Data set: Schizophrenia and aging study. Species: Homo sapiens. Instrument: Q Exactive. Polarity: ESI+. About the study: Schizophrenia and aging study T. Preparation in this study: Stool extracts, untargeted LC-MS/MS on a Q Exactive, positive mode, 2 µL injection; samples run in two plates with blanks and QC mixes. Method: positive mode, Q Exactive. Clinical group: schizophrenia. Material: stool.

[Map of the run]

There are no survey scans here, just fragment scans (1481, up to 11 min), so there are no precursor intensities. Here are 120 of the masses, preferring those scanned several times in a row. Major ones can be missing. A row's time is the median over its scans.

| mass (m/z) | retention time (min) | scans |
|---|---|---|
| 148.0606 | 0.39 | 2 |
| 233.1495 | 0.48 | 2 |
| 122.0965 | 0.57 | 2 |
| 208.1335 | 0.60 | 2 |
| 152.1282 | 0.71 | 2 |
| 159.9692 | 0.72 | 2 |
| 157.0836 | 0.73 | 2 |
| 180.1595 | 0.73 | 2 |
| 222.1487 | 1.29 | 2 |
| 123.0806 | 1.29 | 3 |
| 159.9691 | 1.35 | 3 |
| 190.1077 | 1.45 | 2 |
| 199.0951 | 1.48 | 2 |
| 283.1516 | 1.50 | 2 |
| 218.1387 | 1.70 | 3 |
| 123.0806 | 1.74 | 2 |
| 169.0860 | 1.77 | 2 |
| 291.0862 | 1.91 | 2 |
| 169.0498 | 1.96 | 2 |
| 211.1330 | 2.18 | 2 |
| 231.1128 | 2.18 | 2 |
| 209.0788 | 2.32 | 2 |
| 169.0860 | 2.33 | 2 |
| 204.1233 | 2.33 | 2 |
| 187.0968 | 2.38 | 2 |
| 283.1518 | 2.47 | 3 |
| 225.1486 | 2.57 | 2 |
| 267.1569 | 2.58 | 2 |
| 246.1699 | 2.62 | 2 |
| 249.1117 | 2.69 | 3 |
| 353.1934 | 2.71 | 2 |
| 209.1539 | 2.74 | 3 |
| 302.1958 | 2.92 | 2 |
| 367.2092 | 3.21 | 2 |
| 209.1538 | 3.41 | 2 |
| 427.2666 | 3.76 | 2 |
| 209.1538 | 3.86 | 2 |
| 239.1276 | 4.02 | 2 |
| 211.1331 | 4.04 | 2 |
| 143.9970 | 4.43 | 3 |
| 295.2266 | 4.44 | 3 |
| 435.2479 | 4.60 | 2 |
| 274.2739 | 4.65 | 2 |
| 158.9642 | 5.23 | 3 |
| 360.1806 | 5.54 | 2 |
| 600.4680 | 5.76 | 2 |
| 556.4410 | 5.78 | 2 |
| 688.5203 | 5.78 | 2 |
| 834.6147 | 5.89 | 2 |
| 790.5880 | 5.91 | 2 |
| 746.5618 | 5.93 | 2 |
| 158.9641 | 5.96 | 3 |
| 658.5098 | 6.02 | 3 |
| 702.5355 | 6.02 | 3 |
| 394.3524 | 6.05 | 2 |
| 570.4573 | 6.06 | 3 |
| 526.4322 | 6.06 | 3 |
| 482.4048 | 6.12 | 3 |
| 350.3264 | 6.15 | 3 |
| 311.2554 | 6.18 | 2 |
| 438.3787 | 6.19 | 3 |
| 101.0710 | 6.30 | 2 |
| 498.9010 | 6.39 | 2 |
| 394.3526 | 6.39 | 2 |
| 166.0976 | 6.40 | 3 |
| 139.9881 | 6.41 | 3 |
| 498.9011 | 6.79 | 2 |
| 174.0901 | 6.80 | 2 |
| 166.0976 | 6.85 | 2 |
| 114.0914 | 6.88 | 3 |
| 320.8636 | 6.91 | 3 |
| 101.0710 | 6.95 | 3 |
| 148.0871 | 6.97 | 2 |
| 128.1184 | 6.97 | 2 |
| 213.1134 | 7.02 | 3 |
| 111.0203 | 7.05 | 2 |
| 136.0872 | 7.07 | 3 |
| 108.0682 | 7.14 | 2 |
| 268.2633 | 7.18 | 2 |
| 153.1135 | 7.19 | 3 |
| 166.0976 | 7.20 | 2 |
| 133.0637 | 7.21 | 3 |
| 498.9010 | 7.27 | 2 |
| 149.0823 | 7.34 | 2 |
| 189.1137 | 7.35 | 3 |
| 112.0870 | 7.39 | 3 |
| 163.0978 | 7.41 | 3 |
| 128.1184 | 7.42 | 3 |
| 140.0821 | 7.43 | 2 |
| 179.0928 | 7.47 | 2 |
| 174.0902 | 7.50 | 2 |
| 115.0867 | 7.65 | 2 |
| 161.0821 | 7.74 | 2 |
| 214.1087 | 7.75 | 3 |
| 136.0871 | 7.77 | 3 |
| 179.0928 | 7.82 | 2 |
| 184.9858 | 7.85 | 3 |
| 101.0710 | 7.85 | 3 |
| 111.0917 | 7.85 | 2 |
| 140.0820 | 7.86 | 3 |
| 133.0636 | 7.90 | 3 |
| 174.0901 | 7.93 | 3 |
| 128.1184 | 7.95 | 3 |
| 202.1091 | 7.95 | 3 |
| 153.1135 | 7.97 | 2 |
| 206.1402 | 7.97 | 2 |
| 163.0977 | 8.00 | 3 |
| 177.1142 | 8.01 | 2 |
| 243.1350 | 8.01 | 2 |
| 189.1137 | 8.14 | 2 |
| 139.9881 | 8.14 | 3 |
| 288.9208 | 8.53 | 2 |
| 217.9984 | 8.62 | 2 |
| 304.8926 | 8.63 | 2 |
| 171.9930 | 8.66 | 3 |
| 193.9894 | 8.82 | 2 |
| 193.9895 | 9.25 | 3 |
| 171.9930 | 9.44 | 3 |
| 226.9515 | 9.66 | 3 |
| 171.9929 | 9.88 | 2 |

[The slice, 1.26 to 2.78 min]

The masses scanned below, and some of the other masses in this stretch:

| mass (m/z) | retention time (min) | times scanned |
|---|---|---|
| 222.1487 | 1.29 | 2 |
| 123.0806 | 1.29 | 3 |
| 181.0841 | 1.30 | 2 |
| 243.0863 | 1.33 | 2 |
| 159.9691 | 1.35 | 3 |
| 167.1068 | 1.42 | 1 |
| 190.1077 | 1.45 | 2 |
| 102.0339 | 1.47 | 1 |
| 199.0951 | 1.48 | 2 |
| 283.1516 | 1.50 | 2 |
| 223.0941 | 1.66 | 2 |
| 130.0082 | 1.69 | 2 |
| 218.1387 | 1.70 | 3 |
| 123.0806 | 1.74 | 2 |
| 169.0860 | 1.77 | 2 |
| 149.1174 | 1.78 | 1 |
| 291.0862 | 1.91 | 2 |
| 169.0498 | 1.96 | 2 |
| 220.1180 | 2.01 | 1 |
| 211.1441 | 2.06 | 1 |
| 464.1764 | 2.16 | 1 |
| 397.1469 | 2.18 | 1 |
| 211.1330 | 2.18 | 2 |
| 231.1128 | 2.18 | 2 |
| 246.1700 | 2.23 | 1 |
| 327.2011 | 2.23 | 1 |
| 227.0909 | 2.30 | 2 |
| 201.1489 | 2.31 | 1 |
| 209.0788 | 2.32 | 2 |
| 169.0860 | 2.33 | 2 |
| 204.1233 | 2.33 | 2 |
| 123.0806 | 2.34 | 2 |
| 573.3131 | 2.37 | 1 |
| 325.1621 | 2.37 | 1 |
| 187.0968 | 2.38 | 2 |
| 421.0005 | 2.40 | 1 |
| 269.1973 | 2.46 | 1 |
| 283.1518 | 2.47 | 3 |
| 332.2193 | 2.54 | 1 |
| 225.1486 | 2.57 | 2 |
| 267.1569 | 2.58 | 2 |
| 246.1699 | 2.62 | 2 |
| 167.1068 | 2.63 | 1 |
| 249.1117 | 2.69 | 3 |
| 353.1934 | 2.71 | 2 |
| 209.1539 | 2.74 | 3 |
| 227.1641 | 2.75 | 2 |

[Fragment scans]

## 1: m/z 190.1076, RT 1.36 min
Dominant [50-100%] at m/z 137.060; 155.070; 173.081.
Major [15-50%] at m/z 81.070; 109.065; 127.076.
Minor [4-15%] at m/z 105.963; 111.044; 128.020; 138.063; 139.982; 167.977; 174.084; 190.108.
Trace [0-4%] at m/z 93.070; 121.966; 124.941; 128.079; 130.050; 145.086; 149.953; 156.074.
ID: Ion C8H16NO4+, likely [M+NH4]+ of C8H12O4; structure open. (p = 0.96).
Peak formulas, by exact mass:
  m/z 81.070 C6H9+
  m/z 109.065 C7H9O+
  m/z 111.044 C6H7O2+
  m/z 127.076 C7H11O2+ (loss of CH5NO2)
  m/z 137.060 C8H9O2+ (loss of 2 H2O + NH3)
  m/z 155.070 C8H11O3+ (loss of H2O + NH3)
  m/z 173.081 C8H13O4+ (loss of NH3)
  m/z 190.108 C8H16NO4+ precursor

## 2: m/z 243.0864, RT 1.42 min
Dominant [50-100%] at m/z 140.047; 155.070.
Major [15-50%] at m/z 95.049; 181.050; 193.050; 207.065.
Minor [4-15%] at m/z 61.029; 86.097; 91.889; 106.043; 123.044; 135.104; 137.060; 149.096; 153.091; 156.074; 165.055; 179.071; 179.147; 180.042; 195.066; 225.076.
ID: Ion C11H15O6+, likely [M+H]+ of C11H14O6; structure open. (p = 0.95). Class: Organooxygen compounds.
Peak formulas, by exact mass:
  m/z 61.029 C2H5O2+
  m/z 95.049 C6H7O+
  m/z 123.044 C7H7O2+
  m/z 137.060 C8H9O2+
  m/z 140.047 C7H8O3+•
  m/z 153.091 C9H13O2+ (loss of C2H2O4)
  m/z 155.070 C8H11O3+ (loss of C3H4O3)
  m/z 165.055 C9H9O3+ (loss of C2H6O3)
  m/z 179.071 C10H11O3+ (loss of CH2O2 + H2O)
  m/z 180.042 C9H8O4+•
  m/z 181.050 C9H9O4+ (loss of C2H6O2)
  m/z 193.050 C10H9O4+
  m/z 195.066 C10H11O4+ (loss of CH4O2)
  m/z 207.065 C11H11O4+ (loss of 2 H2O)
  m/z 225.076 C11H13O5+ (loss of H2O)
Structure candidates for C11H14O6 [M+H]+, most likely first:
  2,3-dihydroxy-1-(4-hydroxy-3,5-dimethoxyphenyl)propan-1-one, COc1cc(C(=O)C(O)CO)cc(OC)c1O: 48%
  methyl 2-hydroxy-2-(4-hydroxy-3,5-dimethoxyphenyl)acetate, COC(=O)C(O)c1cc(OC)c(O)c(OC)c1: 4%
  something else: 48%

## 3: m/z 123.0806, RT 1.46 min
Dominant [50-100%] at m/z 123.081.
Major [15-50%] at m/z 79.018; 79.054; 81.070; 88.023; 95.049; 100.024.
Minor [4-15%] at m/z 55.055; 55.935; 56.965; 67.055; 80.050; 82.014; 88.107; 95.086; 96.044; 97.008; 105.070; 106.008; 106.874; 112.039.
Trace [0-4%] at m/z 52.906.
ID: Ion C8H11O+, likely [M+H]+ of C8H10O; structure open. (p = 0.93).
Peak formulas, by exact mass:
  m/z 55.055 C4H7+ (loss of C4H4O)
  m/z 67.055 C5H7+ (loss of C3H4O)
  m/z 79.018 C5H3O+ (loss of C3H8)
  m/z 79.054 C6H7+ (loss of C2H4O)
  m/z 81.070 C6H9+ (loss of C2H2O)
  m/z 95.049 C6H7O+ (loss of C2H4)
  m/z 95.086 C7H11+ (loss of CO)
  m/z 105.070 C8H9+ (loss of H2O)
  m/z 123.081 C8H11O+ precursor

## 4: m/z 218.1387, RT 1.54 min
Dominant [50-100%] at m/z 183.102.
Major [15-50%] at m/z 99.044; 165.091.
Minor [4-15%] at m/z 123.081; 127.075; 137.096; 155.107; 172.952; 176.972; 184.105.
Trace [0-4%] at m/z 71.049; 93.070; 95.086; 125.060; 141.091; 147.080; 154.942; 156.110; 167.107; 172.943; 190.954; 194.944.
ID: Ion C10H20NO4+, likely [M+NH4]+ of C10H16O4; structure open. (p = 0.98).
Peak formulas, by exact mass:
  m/z 99.044 C5H7O2+
  m/z 123.081 C8H11O+
  m/z 127.075 C7H11O2+ (loss of C3H9NO2)
  m/z 137.096 C9H13O+
  m/z 155.107 C9H15O2+ (loss of CH5NO2)
  m/z 165.091 C10H13O2+ (loss of 2 H2O + NH3)
  m/z 183.102 C10H15O3+ (loss of H2O + NH3)
Structure candidates for C10H16O4 [M+NH4]+, most likely first:
  6,9-dioxo-decanoic acid, CC(=O)CCC(=O)CCCCC(=O)O: 18%
  something else: 82%

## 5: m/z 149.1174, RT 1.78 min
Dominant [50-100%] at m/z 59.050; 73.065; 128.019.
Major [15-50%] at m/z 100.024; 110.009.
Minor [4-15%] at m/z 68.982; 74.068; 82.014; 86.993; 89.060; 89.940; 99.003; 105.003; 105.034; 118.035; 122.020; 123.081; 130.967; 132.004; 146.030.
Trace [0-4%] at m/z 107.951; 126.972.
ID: Ion C7H17O3+, likely [M+H]+ of C7H16O3; structure open.

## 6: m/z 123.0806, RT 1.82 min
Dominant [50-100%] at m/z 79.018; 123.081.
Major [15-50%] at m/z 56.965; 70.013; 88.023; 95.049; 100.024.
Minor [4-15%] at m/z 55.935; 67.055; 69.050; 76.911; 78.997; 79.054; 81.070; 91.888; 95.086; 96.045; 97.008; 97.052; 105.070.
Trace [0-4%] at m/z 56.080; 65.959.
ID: Ion C8H11O+, likely [M+H]+ of C8H10O; structure open. (p = 0.94).
Peak formulas, by exact mass:
  m/z 67.055 C5H7+ (loss of C3H4O)
  m/z 79.018 C5H3O+ (loss of C3H8)
  m/z 79.054 C6H7+ (loss of C2H4O)
  m/z 81.070 C6H9+ (loss of C2H2O)
  m/z 95.049 C6H7O+ (loss of C2H4)
  m/z 95.086 C7H11+ (loss of CO)
  m/z 105.070 C8H9+ (loss of H2O)
  m/z 123.081 C8H11O+ precursor

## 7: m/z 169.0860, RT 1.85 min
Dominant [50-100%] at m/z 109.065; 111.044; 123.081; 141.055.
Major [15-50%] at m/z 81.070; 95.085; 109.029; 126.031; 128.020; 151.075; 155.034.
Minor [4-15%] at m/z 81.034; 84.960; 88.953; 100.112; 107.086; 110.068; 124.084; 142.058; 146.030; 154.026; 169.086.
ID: Ion C9H13O3+, likely [M+H]+ of C9H12O3; structure open. (p = 0.93).
Peak formulas, by exact mass:
  m/z 81.034 C5H5O+ (loss of C4H8O2)
  m/z 81.070 C6H9+ (loss of C3H4O3)
  m/z 95.085 C7H11+ (loss of C2H2O3)
  m/z 107.086 C8H11+ (loss of CH2O3)
  m/z 109.029 C6H5O2+ (loss of C3H8O)
  m/z 109.065 C7H9O+ (loss of C2H4O2)
  m/z 111.044 C6H7O2+ (loss of C3H6O)
  m/z 123.081 C8H11O+ (loss of CH2O2)
  m/z 126.031 C6H6O3+•
  m/z 141.055 C7H9O3+ (loss of C2H4)
  m/z 151.075 C9H11O2+ (loss of H2O)
  m/z 169.086 C9H13O3+ precursor

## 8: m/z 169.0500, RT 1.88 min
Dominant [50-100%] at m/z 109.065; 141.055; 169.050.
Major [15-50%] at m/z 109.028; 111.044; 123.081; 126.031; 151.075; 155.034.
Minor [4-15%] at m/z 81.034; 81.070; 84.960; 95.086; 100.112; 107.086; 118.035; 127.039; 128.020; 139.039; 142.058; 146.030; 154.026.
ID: Ion C8H9O4+, likely [M+H]+ of C8H8O4; structure open. (p = 0.94).
Peak formulas, by exact mass:
  m/z 81.034 C5H5O+ (loss of C3H4O3)
  m/z 81.070 C6H9+ (loss of C2O4)
  m/z 109.028 C6H5O2+ (loss of C2H4O2)
  m/z 111.044 C6H7O2+ (loss of C2H2O2)
  m/z 126.031 C6H6O3+•
  m/z 127.039 C6H7O3+ (loss of C2H2O)
  m/z 139.039 C7H7O3+ (loss of CH2O)
  m/z 141.055 C7H9O3+ (loss of CO)
  m/z 155.034 C7H7O4+ (loss of CH2)
  m/z 169.050 C8H9O4+ precursor
Structure candidates for C8H8O4 [M+H]+, most likely first:
  2,6-Dimethoxyquinone, COC1=CC(=O)C=C(OC)C1=O: 18%
  2,5-Dimethoxy-1,4-benzoquinone, COC1=CC(=O)C(OC)=CC1=O: 14%
  4,5-dimethoxycyclohexa-3,5-diene-1,2-dione, COC1=CC(=O)C(=O)C=C1OC: 5%
  3,5-dimethoxycyclohexa-3,5-diene-1,2-dione, COC1=CC(=O)C(=O)C(OC)=C1: 4%
  something else: 59%

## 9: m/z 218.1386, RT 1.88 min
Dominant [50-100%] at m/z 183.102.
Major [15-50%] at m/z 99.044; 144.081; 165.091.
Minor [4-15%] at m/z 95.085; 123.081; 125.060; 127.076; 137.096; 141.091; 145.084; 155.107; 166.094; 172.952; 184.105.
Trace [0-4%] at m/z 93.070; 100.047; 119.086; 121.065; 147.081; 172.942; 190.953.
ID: Ion C10H20NO4+, likely [M+NH4]+ of C10H16O4; structure open. (p = 0.98).
Peak formulas, by exact mass:
  m/z 95.085 C7H11+
  m/z 99.044 C5H7O2+
  m/z 123.081 C8H11O+
  m/z 125.060 C7H9O2+
  m/z 127.076 C7H11O2+ (loss of C3H9NO2)
  m/z 137.096 C9H13O+
  m/z 141.091 C8H13O2+ (loss of C2H7NO2)
  m/z 155.107 C9H15O2+ (loss of CH5NO2)
  m/z 165.091 C10H13O2+ (loss of 2 H2O + NH3)
  m/z 183.102 C10H15O3+ (loss of H2O + NH3)
Structure candidates for C10H16O4 [M+NH4]+, most likely first:
  6,9-dioxo-decanoic acid, CC(=O)CCC(=O)CCCCC(=O)O: 17%
  something else: 83%

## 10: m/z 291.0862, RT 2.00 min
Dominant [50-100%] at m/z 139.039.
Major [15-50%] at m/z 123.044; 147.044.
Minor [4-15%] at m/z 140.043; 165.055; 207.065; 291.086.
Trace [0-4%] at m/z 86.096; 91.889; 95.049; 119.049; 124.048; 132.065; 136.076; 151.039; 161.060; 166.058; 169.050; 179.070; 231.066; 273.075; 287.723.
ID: [M+H]+, C15H14O6, Oc1cc(O)c2c(c1)OC(c1ccc(O)c(O)c1)C(O)C2, epicatechin [level 2] Ambiguous: 3`,4,4`,5,7-Pentahydroxyflavan (Oc1cc(O)c2c(c1)OC(c1ccc(O)c(O)c1)CC2O) fits too. Belongs to Flavonoids.
Peak formulas, by exact mass:
  m/z 95.049 C6H7O+
  m/z 119.049 C8H7O+
  m/z 123.044 C7H7O2+
  m/z 139.039 C7H7O3+
  m/z 147.044 C9H7O2+
  m/z 151.039 C8H7O3+
  m/z 161.060 C10H9O2+
  m/z 165.055 C9H9O3+
  m/z 169.050 C8H9O4+
  m/z 179.070 C10H11O3+
  m/z 207.065 C11H11O4+ (loss of C4H4O2)
  m/z 291.086 C15H15O6+ precursor

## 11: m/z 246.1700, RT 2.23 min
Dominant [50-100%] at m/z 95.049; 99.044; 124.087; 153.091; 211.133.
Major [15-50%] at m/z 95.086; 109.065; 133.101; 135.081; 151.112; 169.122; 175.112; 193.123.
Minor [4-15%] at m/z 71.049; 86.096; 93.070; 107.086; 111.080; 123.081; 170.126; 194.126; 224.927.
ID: Ion C12H24NO4+, likely [M+NH4]+ of C12H20O4; structure open. (p = 0.97).
Peak formulas, by exact mass:
  m/z 71.049 C4H7O+
  m/z 93.070 C7H9+
  m/z 95.049 C6H7O+
  m/z 95.086 C7H11+
  m/z 99.044 C5H7O2+
  m/z 107.086 C8H11+
  m/z 109.065 C7H9O+
  m/z 111.080 C7H11O+
  m/z 123.081 C8H11O+
  m/z 133.101 C10H13+
  m/z 135.081 C9H11O+
  m/z 151.112 C10H15O+
  m/z 153.091 C9H13O2+
  m/z 169.122 C10H17O2+ (loss of C2H7NO2)
  m/z 175.112 C12H15O+
  m/z 193.123 C12H17O2+ (loss of 2 H2O + NH3)
  m/z 211.133 C12H19O3+ (loss of H2O + NH3)

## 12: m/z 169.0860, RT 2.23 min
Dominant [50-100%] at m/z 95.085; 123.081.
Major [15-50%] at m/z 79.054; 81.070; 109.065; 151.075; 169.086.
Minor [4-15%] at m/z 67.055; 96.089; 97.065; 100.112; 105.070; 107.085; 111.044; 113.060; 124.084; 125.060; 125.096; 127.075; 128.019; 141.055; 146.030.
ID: The ion is C9H13O3+. (p = 1.00).
Peak formulas, by exact mass:
  m/z 67.055 C5H7+
  m/z 79.054 C6H7+ (loss of C3H6O3)
  m/z 81.070 C6H9+ (loss of C3H4O3)
  m/z 95.085 C7H11+ (loss of C2H2O3)
  m/z 97.065 C6H9O+ (loss of C3H4O2)
  m/z 105.070 C8H9+ (loss of CH2O2 + H2O)
  m/z 107.085 C8H11+ (loss of CH2O3)
  m/z 109.065 C7H9O+ (loss of C2H4O2)
  m/z 111.044 C6H7O2+ (loss of C3H6O)
  m/z 113.060 C6H9O2+ (loss of C3H4O)
  m/z 123.081 C8H11O+ (loss of CH2O2)
  m/z 125.060 C7H9O2+ (loss of C2H4O)
  m/z 125.096 C8H13O+ (loss of CO2)
  m/z 127.075 C7H11O2+ (loss of C2H2O)
  m/z 141.055 C7H9O3+ (loss of C2H4)
  m/z 151.075 C9H11O2+ (loss of H2O)
  m/z 169.086 C9H13O3+ precursor

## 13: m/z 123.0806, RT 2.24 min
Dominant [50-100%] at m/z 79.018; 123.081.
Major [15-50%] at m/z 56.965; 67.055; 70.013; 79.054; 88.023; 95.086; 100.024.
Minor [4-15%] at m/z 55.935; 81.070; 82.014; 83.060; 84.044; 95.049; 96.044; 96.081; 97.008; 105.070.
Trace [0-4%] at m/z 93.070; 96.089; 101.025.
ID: Ion C8H11O+, likely [M+H]+ of C8H10O; structure open. (p = 0.96).
Peak formulas, by exact mass:
  m/z 67.055 C5H7+ (loss of C3H4O)
  m/z 79.018 C5H3O+ (loss of C3H8)
  m/z 79.054 C6H7+ (loss of C2H4O)
  m/z 81.070 C6H9+ (loss of C2H2O)
  m/z 95.049 C6H7O+ (loss of C2H4)
  m/z 95.086 C7H11+ (loss of CO)
  m/z 105.070 C8H9+ (loss of H2O)
  m/z 123.081 C8H11O+ precursor

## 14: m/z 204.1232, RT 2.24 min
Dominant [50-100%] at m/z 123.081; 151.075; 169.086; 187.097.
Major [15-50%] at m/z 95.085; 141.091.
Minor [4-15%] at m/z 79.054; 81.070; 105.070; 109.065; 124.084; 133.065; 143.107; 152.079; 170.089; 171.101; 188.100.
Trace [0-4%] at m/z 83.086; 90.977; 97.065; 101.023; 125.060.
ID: The ion is C9H18NO4+. (p = 1.00).
Peak formulas, by exact mass:
  m/z 79.054 C6H7+
  m/z 81.070 C6H9+
  m/z 95.085 C7H11+
  m/z 105.070 C8H9+
  m/z 109.065 C7H9O+
  m/z 123.081 C8H11O+
  m/z 133.065 C9H9O+
  m/z 141.091 C8H13O2+ (loss of CH5NO2)
  m/z 143.107 C8H15O2+ (loss of CH3NO2)
  m/z 151.075 C9H11O2+ (loss of 2 H2O + NH3)
  m/z 169.086 C9H13O3+ (loss of H2O + NH3)
  m/z 187.097 C9H15O4+ (loss of NH3)

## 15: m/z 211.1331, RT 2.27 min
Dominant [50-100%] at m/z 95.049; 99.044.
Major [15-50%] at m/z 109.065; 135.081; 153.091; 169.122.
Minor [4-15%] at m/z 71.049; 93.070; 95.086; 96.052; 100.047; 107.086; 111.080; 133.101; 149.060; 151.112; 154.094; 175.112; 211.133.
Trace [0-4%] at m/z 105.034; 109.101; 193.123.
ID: Comes out with scan 11, and the two masses fit one molecule, C12H20O4, as [M+NH4]+ there and [M+H-H2O]+ here. That would make the ion C12H19O3+.
Peak formulas, by exact mass:
  m/z 71.049 C4H7O+
  m/z 93.070 C7H9+
  m/z 95.049 C6H7O+
  m/z 95.086 C7H11+
  m/z 99.044 C5H7O2+
  m/z 107.086 C8H11+
  m/z 109.065 C7H9O+
  m/z 111.080 C7H11O+
  m/z 133.101 C10H13+ (loss of C2H6O3)
  m/z 135.081 C9H11O+ (loss of C3H8O2)
  m/z 149.060 C9H9O2+
  m/z 151.112 C10H15O+ (loss of C2H4O2)
  m/z 153.091 C9H13O2+ (loss of C3H6O)
  m/z 169.122 C10H17O2+ (loss of C2H2O)
  m/z 175.112 C12H15O+ (loss of 2 H2O)
  m/z 211.133 C12H19O3+ precursor

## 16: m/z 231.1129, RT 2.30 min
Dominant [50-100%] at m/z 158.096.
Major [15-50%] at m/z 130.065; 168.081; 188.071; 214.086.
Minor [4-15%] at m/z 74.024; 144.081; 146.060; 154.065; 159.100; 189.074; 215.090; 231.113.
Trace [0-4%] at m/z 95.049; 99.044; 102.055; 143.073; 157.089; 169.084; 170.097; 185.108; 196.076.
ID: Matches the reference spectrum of Tetrahydroharman-3-carboxylic acid. Formula C13H14N2O2, ion [M+H]+, structure CC1NC(C(=O)O)Cc2c1[nH]c1ccccc21. (Alkaloids and derivatives / Harmala alkaloids).
Peak formulas, by exact mass:
  m/z 74.024 C2H4NO2+
  m/z 102.055 C4H8NO2+
  m/z 130.065 C9H8N+ indolylmethyl (quinolinium)
  m/z 144.081 C10H10N+ (loss of C3H5NO2)
  m/z 146.060 C9H8NO+ (loss of C4H7NO)
  m/z 154.065 C11H8N+ (loss of C2H7NO2)
  m/z 158.096 C11H12N+ (loss of C2H3NO2)
  m/z 168.081 C12H10N+ (loss of CH5NO2)
  m/z 170.097 C12H12N+ (loss of CH3NO2)
  m/z 185.108 C12H13N2+ (loss of CH2O2)
  m/z 188.071 C11H10NO2+ (loss of C2H5N)
  m/z 196.076 C13H10NO+ (loss of H2O + NH3)
  m/z 214.086 C13H12NO2+ (loss of NH3)
  m/z 231.113 C13H15N2O2+ precursor

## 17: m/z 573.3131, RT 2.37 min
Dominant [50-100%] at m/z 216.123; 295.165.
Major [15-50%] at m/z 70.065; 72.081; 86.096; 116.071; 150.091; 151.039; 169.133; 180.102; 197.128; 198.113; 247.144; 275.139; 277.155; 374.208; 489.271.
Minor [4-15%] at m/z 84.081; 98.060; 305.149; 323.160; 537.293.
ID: Tentative formulas, best first: C26H45N4O10+ 0.74. The first would be C26H44N4O10 as [M+H]+. If C26H45N4O10+: assigned ions: 537.293 C26H41N4O8+, 323.160 C16H23N2O5+, 305.149 C16H21N2O4+, 295.165 C15H23N2O4+, 277.155 C15H21N2O3+, 275.139 C15H19N2O3+, 247.144 C14H19N2O2+, 216.123 C10H18NO4+, 198.113 C10H16NO3+, 197.128 C10H17N2O2+, 180.102 C10H14NO2+, 169.133 C9H17N2O+, 151.039 C8H7O3+, 150.091 C9H12NO+, 116.071 C5H10NO2+, 98.060 C5H8NO+, 86.096 C5H12N+, 84.081 C5H10N+, 72.081 C4H10N+, 70.065 C4H8N+. Precursor loses 2 H2O to 537.293.

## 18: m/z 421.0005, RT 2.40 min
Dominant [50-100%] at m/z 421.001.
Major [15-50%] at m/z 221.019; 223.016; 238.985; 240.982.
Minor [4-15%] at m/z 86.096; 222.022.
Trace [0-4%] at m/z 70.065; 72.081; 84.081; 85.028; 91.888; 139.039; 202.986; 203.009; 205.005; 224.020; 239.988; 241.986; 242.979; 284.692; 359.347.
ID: Fragments with one fitting formula: 86.096 C5H12N+, 85.028 C4H5O2+, 84.081 C5H10N+, 70.065 C4H8N+.

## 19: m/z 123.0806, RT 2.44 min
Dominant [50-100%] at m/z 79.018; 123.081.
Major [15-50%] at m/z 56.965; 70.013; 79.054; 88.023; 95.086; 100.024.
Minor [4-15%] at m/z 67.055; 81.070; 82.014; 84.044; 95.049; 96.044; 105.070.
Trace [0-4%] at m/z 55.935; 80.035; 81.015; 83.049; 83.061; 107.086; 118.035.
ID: Ion C8H11O+, likely [M+H]+ of C8H10O; structure open. (p = 0.95).
Peak formulas, by exact mass:
  m/z 67.055 C5H7+ (loss of C3H4O)
  m/z 79.018 C5H3O+ (loss of C3H8)
  m/z 79.054 C6H7+ (loss of C2H4O)
  m/z 81.070 C6H9+ (loss of C2H2O)
  m/z 95.049 C6H7O+ (loss of C2H4)
  m/z 95.086 C7H11+ (loss of CO)
  m/z 105.070 C8H9+ (loss of H2O)
  m/z 123.081 C8H11O+ precursor

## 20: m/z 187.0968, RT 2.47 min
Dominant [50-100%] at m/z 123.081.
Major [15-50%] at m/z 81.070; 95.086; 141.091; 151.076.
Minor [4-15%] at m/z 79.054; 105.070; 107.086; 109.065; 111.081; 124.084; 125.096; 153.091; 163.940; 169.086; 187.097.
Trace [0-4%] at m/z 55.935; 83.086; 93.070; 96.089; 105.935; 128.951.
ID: The ion is C9H15O4+. (p = 1.00).
Peak formulas, by exact mass:
  m/z 79.054 C6H7+
  m/z 81.070 C6H9+
  m/z 95.086 C7H11+ (loss of C2H4O4)
  m/z 105.070 C8H9+
  m/z 107.086 C8H11+ (loss of CH4O4)
  m/z 109.065 C7H9O+ (loss of C2H6O3)
  m/z 111.081 C7H11O+ (loss of C2H4O3)
  m/z 123.081 C8H11O+ (loss of CH2O2 + H2O)
  m/z 125.096 C8H13O+ (loss of CH2O3)
  m/z 141.091 C8H13O2+ (loss of CH2O2)
  m/z 151.076 C9H11O2+ (loss of 2 H2O)
  m/z 169.086 C9H13O3+ (loss of H2O)
  m/z 187.097 C9H15O4+ precursor

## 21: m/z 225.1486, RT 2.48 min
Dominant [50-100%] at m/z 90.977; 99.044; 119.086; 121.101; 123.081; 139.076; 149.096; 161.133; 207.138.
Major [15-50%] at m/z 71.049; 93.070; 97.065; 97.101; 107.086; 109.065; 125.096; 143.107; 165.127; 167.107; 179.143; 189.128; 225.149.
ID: The ion is C13H21O3+. (p = 1.00).
Peak formulas, by exact mass:
  m/z 71.049 C4H7O+
  m/z 93.070 C7H9+
  m/z 97.065 C6H9O+
  m/z 97.101 C7H13+
  m/z 99.044 C5H7O2+
  m/z 107.086 C8H11+
  m/z 109.065 C7H9O+
  m/z 119.086 C9H11+
  m/z 121.101 C9H13+
  m/z 123.081 C8H11O+
  m/z 125.096 C8H13O+
  m/z 139.076 C8H11O2+ (loss of C5H10O)
  m/z 143.107 C8H15O2+ (loss of C5H6O)
  m/z 149.096 C10H13O+ (loss of C3H8O2)
  m/z 161.133 C12H17+ (loss of CH2O2 + H2O)
  m/z 165.127 C11H17O+ (loss of C2H4O2)
  m/z 167.107 C10H15O2+ (loss of C3H6O)
  m/z 179.143 C12H19O+ (loss of CH2O2)
  m/z 189.128 C13H17O+ (loss of 2 H2O)
  m/z 207.138 C13H19O2+ (loss of H2O)
  m/z 225.149 C13H21O3+ precursor

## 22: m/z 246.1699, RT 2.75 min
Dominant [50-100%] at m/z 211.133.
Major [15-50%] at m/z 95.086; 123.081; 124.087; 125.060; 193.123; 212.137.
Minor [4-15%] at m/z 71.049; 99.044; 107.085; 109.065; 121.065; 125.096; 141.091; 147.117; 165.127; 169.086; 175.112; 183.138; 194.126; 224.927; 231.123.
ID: Ion C12H24NO4+, likely [M+NH4]+ of C12H20O4; structure open. (p = 0.99).
Peak formulas, by exact mass:
  m/z 71.049 C4H7O+
  m/z 95.086 C7H11+
  m/z 99.044 C5H7O2+
  m/z 107.085 C8H11+
  m/z 109.065 C7H9O+
  m/z 121.065 C8H9O+
  m/z 123.081 C8H11O+
  m/z 125.060 C7H9O2+
  m/z 125.096 C8H13O+
  m/z 141.091 C8H13O2+
  m/z 147.117 C11H15+
  m/z 165.127 C11H17O+
  m/z 169.086 C9H13O3+
  m/z 175.112 C12H15O+
  m/z 183.138 C11H19O2+ (loss of CH5NO2)
  m/z 193.123 C12H17O2+ (loss of 2 H2O + NH3)
  m/z 211.133 C12H19O3+ (loss of H2O + NH3)

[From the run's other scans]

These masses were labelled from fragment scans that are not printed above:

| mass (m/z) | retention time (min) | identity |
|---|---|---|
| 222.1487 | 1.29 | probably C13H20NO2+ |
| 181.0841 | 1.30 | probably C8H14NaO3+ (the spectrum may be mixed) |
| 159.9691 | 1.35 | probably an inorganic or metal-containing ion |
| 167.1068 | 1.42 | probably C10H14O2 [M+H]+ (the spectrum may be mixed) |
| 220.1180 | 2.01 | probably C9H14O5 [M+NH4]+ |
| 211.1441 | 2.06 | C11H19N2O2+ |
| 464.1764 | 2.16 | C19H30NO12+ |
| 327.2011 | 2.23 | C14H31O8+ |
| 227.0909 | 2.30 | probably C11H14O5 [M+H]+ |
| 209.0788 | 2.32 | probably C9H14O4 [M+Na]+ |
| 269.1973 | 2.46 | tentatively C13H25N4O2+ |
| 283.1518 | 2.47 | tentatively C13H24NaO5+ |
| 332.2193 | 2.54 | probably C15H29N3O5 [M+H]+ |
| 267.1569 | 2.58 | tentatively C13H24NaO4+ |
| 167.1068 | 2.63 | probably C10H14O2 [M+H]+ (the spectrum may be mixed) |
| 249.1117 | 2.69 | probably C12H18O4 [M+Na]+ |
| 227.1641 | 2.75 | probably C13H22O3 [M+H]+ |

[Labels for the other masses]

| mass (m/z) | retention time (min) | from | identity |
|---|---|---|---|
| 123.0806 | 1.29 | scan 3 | probably C8H10O [M+H]+ |
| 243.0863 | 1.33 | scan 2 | probably C11H14O6 [M+H]+ |
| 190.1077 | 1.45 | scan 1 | probably C8H12O4 [M+NH4]+ |
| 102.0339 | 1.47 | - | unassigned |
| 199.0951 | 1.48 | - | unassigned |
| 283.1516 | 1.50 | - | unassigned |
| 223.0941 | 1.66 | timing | probably [M+Na]+ of the molecule that gives 218.1387 (C10H16O4) |
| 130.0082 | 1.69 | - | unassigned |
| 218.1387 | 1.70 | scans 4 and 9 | probably C10H16O4 [M+NH4]+ |
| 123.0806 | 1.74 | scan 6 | probably C8H10O [M+H]+ |
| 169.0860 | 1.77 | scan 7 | probably C9H12O3 [M+H]+ |
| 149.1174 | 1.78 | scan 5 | probably C7H16O3 [M+H]+ |
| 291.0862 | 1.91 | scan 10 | putatively epicatechin or an isomer, C15H14O6 [M+H]+ |
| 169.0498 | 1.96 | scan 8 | probably C8H8O4 [M+H]+ |
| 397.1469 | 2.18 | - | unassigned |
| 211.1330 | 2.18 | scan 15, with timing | probably [M+H-H2O]+ of the molecule that gives 246.1700 (C12H20O4) |
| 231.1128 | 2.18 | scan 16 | putatively Tetrahydroharman-3-carboxylic acid, C13H14N2O2 [M+H]+ |
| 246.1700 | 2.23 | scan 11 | probably C12H20O4 [M+NH4]+ |
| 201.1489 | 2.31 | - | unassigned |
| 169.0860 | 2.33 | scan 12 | C9H13O3+ |
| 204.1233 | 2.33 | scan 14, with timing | probably [M+NH4]+ of the molecule that gives 209.0788 (C9H14O4) |
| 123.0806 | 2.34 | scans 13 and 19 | probably C8H10O [M+H]+ |
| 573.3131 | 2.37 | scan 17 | unassigned |
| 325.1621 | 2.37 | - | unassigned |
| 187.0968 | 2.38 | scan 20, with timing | probably [M+H]+ of the molecule that gives 209.0788 (C9H14O4) |
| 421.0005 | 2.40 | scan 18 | unassigned |
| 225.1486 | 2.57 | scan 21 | C13H21O3+ |
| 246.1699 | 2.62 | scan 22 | probably C12H20O4 [M+NH4]+ |
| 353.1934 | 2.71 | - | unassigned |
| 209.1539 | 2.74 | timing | probably [M+H-H2O]+ of the molecule that gives 227.1641 (C13H22O3) |

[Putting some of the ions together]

- At 1.70 min, 2 masses probably come from one molecule, C10H16O4: 218.1387 [M+NH4]+ and 223.0941 [M+Na]+.
- At 2.23 min, 2 masses probably come from one molecule, C12H20O4: 246.1700 [M+NH4]+ and 211.1330 [M+H-H2O]+.
- At 2.32 min, 3 masses probably come from one molecule, C9H14O4: 209.0788 [M+Na]+, 187.0968 [M+H]+ and 204.1233 [M+NH4]+.
- At 2.75 min, 2 masses probably come from one molecule, C13H22O3: 227.1641 [M+H]+ and 209.1539 [M+H-H2O]+.